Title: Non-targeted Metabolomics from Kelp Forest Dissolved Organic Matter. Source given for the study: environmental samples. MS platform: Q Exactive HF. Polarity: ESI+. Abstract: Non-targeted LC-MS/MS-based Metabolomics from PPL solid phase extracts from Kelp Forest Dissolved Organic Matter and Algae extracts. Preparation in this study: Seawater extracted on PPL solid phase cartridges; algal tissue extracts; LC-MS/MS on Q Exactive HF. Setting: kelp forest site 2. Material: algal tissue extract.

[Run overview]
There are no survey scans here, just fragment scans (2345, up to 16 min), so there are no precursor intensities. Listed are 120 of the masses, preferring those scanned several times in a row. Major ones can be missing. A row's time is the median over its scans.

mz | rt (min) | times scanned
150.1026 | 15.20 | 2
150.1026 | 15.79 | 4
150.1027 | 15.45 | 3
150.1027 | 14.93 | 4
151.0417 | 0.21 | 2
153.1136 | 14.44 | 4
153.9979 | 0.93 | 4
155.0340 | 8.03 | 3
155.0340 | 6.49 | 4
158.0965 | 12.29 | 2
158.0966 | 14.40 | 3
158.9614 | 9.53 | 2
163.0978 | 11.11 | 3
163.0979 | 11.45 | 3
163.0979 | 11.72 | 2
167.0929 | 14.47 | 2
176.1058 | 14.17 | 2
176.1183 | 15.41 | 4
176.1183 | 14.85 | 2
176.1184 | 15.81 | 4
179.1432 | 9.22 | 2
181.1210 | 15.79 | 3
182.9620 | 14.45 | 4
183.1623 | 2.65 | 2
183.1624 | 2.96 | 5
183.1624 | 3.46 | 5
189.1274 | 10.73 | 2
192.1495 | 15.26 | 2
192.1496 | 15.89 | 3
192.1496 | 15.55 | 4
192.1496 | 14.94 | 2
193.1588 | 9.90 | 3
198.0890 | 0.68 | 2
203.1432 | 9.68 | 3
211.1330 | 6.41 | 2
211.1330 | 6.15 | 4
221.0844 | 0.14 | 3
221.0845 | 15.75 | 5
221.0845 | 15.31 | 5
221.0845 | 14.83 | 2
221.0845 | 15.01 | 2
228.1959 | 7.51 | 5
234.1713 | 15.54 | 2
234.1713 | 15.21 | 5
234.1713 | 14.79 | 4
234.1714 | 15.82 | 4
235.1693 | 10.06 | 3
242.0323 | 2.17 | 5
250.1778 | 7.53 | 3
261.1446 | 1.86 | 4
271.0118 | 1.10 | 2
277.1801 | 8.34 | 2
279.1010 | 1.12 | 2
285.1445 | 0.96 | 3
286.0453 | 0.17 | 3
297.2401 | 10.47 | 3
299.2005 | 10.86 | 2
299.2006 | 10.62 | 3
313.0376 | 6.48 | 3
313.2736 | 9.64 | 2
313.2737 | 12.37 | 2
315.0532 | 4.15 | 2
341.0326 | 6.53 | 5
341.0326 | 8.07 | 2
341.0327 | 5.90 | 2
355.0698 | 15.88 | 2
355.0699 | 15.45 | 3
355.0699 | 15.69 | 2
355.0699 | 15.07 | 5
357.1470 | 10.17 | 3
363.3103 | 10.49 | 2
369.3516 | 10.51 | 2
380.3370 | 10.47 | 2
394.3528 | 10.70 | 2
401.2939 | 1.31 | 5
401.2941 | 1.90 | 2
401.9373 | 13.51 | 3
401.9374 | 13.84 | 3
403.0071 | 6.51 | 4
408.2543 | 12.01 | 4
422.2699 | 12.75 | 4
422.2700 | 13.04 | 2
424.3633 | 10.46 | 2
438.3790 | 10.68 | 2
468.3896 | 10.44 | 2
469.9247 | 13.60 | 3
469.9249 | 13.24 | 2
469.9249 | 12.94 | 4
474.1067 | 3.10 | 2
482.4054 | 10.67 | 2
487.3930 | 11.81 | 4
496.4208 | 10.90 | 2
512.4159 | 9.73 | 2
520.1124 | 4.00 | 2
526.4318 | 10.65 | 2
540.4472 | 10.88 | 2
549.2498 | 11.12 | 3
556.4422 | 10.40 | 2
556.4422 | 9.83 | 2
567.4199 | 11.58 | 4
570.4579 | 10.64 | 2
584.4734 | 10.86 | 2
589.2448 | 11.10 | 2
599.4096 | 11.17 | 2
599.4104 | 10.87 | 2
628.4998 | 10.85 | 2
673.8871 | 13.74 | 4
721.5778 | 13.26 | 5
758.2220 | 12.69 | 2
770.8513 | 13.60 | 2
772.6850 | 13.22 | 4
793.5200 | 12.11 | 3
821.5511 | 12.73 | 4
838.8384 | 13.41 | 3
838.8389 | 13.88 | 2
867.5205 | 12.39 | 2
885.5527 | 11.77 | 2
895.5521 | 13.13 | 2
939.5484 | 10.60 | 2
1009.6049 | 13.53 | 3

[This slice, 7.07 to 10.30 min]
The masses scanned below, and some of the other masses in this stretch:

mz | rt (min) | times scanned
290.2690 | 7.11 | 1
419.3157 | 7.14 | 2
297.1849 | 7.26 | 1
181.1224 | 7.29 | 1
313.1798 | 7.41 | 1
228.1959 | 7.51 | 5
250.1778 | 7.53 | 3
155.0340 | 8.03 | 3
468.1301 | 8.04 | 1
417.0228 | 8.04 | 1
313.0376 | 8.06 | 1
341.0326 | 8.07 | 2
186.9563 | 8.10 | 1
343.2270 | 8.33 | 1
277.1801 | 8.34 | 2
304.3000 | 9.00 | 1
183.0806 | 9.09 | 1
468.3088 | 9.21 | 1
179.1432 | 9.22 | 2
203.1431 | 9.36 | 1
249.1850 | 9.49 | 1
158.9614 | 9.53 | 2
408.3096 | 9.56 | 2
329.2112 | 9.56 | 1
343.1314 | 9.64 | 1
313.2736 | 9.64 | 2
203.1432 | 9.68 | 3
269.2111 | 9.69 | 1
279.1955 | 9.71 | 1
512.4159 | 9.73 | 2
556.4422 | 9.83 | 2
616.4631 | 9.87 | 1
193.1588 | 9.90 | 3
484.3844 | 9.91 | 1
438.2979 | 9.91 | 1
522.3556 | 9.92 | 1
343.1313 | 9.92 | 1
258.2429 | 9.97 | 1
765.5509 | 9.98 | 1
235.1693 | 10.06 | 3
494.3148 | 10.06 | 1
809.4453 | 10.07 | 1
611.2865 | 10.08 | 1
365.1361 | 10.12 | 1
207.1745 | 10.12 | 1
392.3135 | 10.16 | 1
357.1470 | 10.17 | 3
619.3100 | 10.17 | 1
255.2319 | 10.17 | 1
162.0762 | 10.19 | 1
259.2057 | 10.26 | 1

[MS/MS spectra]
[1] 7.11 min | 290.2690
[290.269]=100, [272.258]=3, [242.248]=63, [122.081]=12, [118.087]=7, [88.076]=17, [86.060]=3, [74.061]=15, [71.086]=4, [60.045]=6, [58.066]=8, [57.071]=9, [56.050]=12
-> The ion is C16H36NO3+. Class: Organonitrogen compounds.
Assigned peaks: 56.050 C3H6N+; 57.071 C4H9+; 58.066 C3H8N+; 60.045 C2H6NO+; 71.086 C5H11+; 74.061 C3H8NO+; 86.060 C4H8NO+; 88.076 C4H10NO+; 118.087 C5H12NO2+; 122.081 C4H12NO3+; 242.248 C15H32NO+ loss of CH4O2; 290.269 precursor

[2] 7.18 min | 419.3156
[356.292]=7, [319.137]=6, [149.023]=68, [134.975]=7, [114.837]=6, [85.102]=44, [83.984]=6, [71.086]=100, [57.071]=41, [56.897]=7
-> Likely formula C26H42O4 ([M+H]+, ion C26H43O4+). Class: Benzene and substituted derivatives.
Assigned peaks: 57.071 C4H9+; 71.086 C5H11+; 85.102 C6H13+; 149.023 C8H5O3+

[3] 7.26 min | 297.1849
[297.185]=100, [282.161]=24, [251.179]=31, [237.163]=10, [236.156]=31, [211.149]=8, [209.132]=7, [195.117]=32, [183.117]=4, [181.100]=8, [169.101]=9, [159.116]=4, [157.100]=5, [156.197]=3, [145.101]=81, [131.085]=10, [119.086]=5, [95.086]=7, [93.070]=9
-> The ion is C20H25O2+. Class: Prenol lipids.
Assigned peaks: 93.070 C7H9+; 95.086 C7H11+; 119.086 C9H11+; 131.085 C10H11+; 145.101 C11H13+; 169.101 C13H13+; 183.117 C14H15+; 195.117 C15H15+; 209.132 C16H17+ loss of C4H8O2; 211.149 C16H19+ loss of C4H6O2; 236.156 C18H20+•; 251.179 C19H23+ loss of CH2O2; 297.185 precursor

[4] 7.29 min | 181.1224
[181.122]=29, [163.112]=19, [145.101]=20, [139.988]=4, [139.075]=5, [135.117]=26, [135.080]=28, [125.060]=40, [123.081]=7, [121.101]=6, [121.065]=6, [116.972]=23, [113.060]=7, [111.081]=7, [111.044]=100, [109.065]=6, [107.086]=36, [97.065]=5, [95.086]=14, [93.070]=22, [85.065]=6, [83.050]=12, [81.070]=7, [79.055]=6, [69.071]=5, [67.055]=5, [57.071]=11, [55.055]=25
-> Likely formula C11H16O2 ([M+H]+, ion C11H17O2+).
Assigned peaks: 55.055 C4H7+; 57.071 C4H9+; 67.055 C5H7+; 69.071 C5H9+; 79.055 C6H7+; 81.070 C6H9+; 83.050 C5H7O+ loss of C6H10O; 85.065 C5H9O+ loss of C6H8O; 93.070 C7H9+ loss of C4H8O2; 95.086 C7H11+ loss of C4H6O2; 97.065 C6H9O+ loss of C5H8O; 107.086 C8H11+ loss of C3H6O2; 109.065 C7H9O+ loss of C4H8O; 111.044 C6H7O2+ loss of C5H10; 111.081 C7H11O+ loss of C4H6O; 113.060 C6H9O2+ loss of C5H8; 121.065 C8H9O+ loss of C3H8O; 121.101 C9H13+ loss of C2H4O2; 123.081 C8H11O+ loss of C3H6O; 125.060 C7H9O2+ loss of C4H8; 135.080 C9H11O+ loss of C2H6O; 135.117 C10H15+ loss of CH2O2; 139.075 C8H11O2+ loss of C3H6; 145.101 C11H13+ loss of 2 H2O; 163.112 C11H15O+ loss of H2O; 181.122 precursor

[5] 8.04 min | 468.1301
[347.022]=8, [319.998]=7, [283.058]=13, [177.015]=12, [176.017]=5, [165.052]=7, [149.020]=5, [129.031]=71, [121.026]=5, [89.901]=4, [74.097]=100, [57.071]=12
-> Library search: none. No confident formula. Small ions: 74.097 C4H12N+, 57.071 C4H9+.

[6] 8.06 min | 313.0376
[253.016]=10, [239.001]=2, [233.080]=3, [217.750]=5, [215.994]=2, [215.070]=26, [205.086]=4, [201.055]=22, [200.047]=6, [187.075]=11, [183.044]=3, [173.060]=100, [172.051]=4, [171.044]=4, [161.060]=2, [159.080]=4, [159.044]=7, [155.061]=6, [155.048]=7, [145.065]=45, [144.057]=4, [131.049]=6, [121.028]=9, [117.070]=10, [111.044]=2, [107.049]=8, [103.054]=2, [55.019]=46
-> Ion formula probably C13H13O7S+.
Assigned peaks: 55.019 C3H3O+; 107.049 C7H7O+; 117.070 C9H9+; 121.028 C7H5O2+; 131.049 C9H7O+; 145.065 C10H9O+; 159.044 C10H7O2+; 173.060 C11H9O2+; 187.075 C12H11O2+; 201.055 C12H9O3+; 205.086 C12H13O3+; 215.070 C13H11O3+ loss of H2O4S; 253.016 C11H9O5S+ loss of C2H4O2

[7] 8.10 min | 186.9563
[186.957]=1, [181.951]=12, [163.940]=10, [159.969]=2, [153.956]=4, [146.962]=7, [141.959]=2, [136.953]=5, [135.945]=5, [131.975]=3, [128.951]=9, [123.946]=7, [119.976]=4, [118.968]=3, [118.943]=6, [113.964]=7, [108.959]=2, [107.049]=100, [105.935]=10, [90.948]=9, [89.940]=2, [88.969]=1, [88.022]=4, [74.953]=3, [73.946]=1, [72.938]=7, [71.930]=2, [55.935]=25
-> Reads as inorganic or metal-containing ion.

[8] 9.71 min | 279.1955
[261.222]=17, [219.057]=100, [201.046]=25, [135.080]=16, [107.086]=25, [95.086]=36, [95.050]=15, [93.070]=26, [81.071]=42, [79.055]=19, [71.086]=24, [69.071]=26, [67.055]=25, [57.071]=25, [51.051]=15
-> The ion is C17H27O3+.
Assigned peaks: 57.071 C4H9+; 67.055 C5H7+; 69.071 C5H9+; 71.086 C5H11+; 79.055 C6H7+; 81.071 C6H9+; 93.070 C7H9+; 95.050 C6H7O+; 95.086 C7H11+; 107.086 C8H11+; 135.080 C9H11O+

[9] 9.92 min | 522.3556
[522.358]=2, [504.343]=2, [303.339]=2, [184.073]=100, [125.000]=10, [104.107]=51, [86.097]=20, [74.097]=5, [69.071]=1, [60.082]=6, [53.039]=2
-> Lipid: LPC 18:1 (C26H52NO7P, [M+H]+).
Assigned peaks: 60.082 C3H10N+; 74.097 C4H12N+; 86.097 C5H12N+; 104.107 C5H14NO+; 125.000 C2H6O4P+; 184.073 C5H15NO4P+; 522.358 precursor

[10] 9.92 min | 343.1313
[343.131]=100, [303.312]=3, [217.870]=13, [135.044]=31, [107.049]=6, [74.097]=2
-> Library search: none. No confident formula. Small ions: 107.049 C7H7O+, 74.097 C4H12N+.

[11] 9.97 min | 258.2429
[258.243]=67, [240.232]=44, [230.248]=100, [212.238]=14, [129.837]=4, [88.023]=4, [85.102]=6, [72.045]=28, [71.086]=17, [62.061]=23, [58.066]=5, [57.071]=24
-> Likely formula C15H31NO2 ([M+H]+, ion C15H32NO2+). Class: Carboxylic acids and derivatives.
Candidates for C15H31NO2 [M+H]+, with the chance of each: CCCCCCCCCCCCN(C=O)CCO (in silico), p=0.20; not listed, p=0.80
Assigned peaks: 57.071 C4H9+; 58.066 C3H8N+; 62.061 C2H8NO+; 71.086 C5H11+; 72.045 C3H6NO+; 85.102 C6H13+; 212.238 C14H30N+ loss of CH2O2; 230.248 C14H32NO+ loss of CO; 240.232 C15H30NO+ loss of H2O; 258.243 precursor

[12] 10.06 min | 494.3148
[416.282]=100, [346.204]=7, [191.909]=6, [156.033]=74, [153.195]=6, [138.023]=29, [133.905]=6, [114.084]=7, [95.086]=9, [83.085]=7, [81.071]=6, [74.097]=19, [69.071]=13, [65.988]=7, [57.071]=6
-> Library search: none. No confident formula. Small ions: 95.086 C7H11+, 83.085 C6H11+, 74.097 C4H12N+, 69.071 C5H9+.

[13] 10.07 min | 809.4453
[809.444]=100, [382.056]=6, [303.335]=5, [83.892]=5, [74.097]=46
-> Ion formula probably C44H66NaO12+. Another ion of the same compound would help confirm this.

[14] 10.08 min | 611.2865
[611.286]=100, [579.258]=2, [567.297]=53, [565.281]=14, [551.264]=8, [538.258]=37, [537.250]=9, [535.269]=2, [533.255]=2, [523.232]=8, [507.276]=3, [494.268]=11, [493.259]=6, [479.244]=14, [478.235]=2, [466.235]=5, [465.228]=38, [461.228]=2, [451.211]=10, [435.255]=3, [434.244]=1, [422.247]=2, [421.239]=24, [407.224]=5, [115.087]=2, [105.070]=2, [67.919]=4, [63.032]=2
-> Likely formula C35H38N4O6 ([M+H]+, ion C35H39N4O6+). Class: Tetrapyrroles and derivatives.
Candidates for C35H38N4O6 [M+H]+, with the chance of each: CCC1=C(C)C2=NC1=CC1=NC(=C(CC(=O)OC)C3=NC(=CC4=NC(=C2)C(CC)=C4C)C(C)C3CCC(=O)O)C(C(=O)O)=C1C (in silico), p=0.06; CCC1c2cc3[nH]c4c(c3C)C(=O)C(C(=O)O)c4c3nc(cc4[nH]c(cc(n2)C1C)c(C(C)=O)c4C)C(C)C3CCC(=O)OC, p=0.06; not listed, p=0.88
Assigned peaks: 435.255 C29H31N4+; 451.211 C25H29N3O5+•; 465.228 C28H33O6+; 478.235 C27H32N3O5+; 479.244 C29H35O6+; 537.250 C32H33N4O4+ loss of C3H6O2; 538.258 C32H34N4O4+•; 567.297 C34H39N4O4+ loss of CO2; 611.286 precursor

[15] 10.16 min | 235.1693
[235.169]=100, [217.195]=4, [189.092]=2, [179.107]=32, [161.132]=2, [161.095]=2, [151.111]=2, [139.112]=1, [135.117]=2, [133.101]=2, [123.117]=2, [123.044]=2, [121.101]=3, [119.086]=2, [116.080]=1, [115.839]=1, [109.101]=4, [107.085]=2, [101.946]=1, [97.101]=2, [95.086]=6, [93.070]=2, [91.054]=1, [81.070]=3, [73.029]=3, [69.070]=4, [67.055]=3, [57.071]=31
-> The ion is C15H23O2+.
Assigned peaks: 57.071 C4H9+; 67.055 C5H7+; 69.070 C5H9+; 73.029 C3H5O2+; 81.070 C6H9+; 91.054 C7H7+; 93.070 C7H9+; 95.086 C7H11+; 97.101 C7H13+; 107.085 C8H11+; 109.101 C8H13+; 119.086 C9H11+; 121.101 C9H13+; 123.044 C7H7O2+; 123.117 C9H15+; 133.101 C10H13+; 135.117 C10H15+; 139.112 C9H15O+ loss of C6H8O; 151.111 C10H15O+ loss of C5H8O; 161.132 C12H17+ loss of C3H6O2; 179.107 C11H15O2+ loss of C4H8; 235.169 precursor

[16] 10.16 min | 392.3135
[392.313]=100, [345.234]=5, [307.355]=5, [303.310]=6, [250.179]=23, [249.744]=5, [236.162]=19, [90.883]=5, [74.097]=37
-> The ion is C22H43NNaO3+. Another ion of the same compound would help confirm this.
Assigned peaks: 74.097 C4H12N+; 236.162 C12H23NNaO2+; 250.179 C13H25NNaO2+; 392.313 precursor

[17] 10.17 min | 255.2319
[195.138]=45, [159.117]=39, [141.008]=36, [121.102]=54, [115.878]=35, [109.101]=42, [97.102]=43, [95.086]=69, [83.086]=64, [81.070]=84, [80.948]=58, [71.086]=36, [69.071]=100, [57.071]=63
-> Likely formula C16H30O2 ([M+H]+, ion C16H31O2+).
Assigned peaks: 57.071 C4H9+; 69.071 C5H9+; 71.086 C5H11+; 81.070 C6H9+; 83.086 C6H11+; 95.086 C7H11+; 97.102 C7H13+; 109.101 C8H13+; 121.102 C9H13+

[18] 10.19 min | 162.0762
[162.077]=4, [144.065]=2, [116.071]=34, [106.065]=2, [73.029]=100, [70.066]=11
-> The ion is C6H12NO4+.
Assigned peaks: 70.066 C4H8N+ loss of C2H4O4; 73.029 C3H5O2+ loss of C3H7NO2; 116.071 C5H10NO2+ loss of CH2O2; 162.077 precursor

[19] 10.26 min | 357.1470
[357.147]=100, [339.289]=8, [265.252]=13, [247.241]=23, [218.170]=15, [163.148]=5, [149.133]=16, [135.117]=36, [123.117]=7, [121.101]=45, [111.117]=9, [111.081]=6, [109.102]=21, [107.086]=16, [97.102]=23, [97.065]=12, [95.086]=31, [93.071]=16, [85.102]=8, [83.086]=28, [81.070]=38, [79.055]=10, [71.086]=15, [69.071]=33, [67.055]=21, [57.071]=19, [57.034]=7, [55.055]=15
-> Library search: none. No confident formula. Small ions: 149.133 C11H17+, 135.117 C10H15+, 123.117 C9H15+, 121.101 C9H13+, 111.117 C8H15+, 111.081 C7H11O+, 109.102 C8H13+, 107.086 C8H11+, 97.102 C7H13+, 97.065 C6H9O+, 95.086 C7H11+, 93.071 C7H9+, 85.102 C6H13+, 83.086 C6H11+, 81.070 C6H9+, 71.086 C5H11+, 57.034 C3H5O+.

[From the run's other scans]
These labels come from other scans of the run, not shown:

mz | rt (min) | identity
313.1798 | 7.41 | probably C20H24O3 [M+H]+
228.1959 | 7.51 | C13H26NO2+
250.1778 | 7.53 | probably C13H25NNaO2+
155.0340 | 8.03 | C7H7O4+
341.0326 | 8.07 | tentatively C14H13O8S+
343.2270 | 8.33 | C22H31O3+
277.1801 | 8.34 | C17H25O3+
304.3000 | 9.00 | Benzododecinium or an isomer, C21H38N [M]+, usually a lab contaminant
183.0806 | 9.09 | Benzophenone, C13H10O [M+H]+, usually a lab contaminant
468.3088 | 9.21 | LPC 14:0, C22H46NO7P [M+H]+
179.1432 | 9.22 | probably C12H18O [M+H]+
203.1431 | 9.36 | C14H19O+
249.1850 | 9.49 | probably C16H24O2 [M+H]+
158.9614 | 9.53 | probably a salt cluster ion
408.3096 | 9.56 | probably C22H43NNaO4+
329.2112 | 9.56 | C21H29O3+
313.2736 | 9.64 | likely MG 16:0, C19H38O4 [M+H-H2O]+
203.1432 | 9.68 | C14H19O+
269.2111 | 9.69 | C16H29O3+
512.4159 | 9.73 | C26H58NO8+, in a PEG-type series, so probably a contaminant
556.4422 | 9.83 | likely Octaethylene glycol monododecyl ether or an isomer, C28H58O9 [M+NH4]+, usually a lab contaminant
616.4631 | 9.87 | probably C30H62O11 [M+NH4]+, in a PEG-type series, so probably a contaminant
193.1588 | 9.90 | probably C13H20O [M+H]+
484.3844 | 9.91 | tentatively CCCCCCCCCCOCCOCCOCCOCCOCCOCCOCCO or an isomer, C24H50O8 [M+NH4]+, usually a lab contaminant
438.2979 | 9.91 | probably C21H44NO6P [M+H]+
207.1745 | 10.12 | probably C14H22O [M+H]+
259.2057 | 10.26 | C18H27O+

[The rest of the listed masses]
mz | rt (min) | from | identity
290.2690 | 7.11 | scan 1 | C16H36NO3+
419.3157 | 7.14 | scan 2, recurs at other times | probably C26H42O4 [M+H]+ (perhaps background, or a peak's tail)
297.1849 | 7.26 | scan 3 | C20H25O2+
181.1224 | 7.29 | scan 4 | probably C11H16O2 [M+H]+
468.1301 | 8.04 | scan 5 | unknown
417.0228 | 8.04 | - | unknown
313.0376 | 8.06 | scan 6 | tentatively C13H13O7S+
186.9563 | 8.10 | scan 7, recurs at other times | probably an inorganic or metal-containing ion (perhaps background, or a peak's tail)
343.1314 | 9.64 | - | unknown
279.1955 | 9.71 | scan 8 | C17H27O3+
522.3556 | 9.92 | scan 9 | LPC 18:1, C26H52NO7P [M+H]+
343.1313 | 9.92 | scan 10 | unknown
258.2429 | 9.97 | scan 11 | probably C15H31NO2 [M+H]+
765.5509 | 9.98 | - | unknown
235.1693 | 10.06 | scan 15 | C15H23O2+
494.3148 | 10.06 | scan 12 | unknown
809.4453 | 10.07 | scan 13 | tentatively C44H66NaO12+
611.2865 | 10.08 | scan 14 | probably C35H38N4O6 [M+H]+
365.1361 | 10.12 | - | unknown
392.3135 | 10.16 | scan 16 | probably C22H43NNaO3+
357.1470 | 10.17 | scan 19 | unknown
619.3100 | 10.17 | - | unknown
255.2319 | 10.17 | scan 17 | probably C16H30O2 [M+H]+
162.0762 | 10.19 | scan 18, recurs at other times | C6H12NO4+ (perhaps background, or a peak's tail)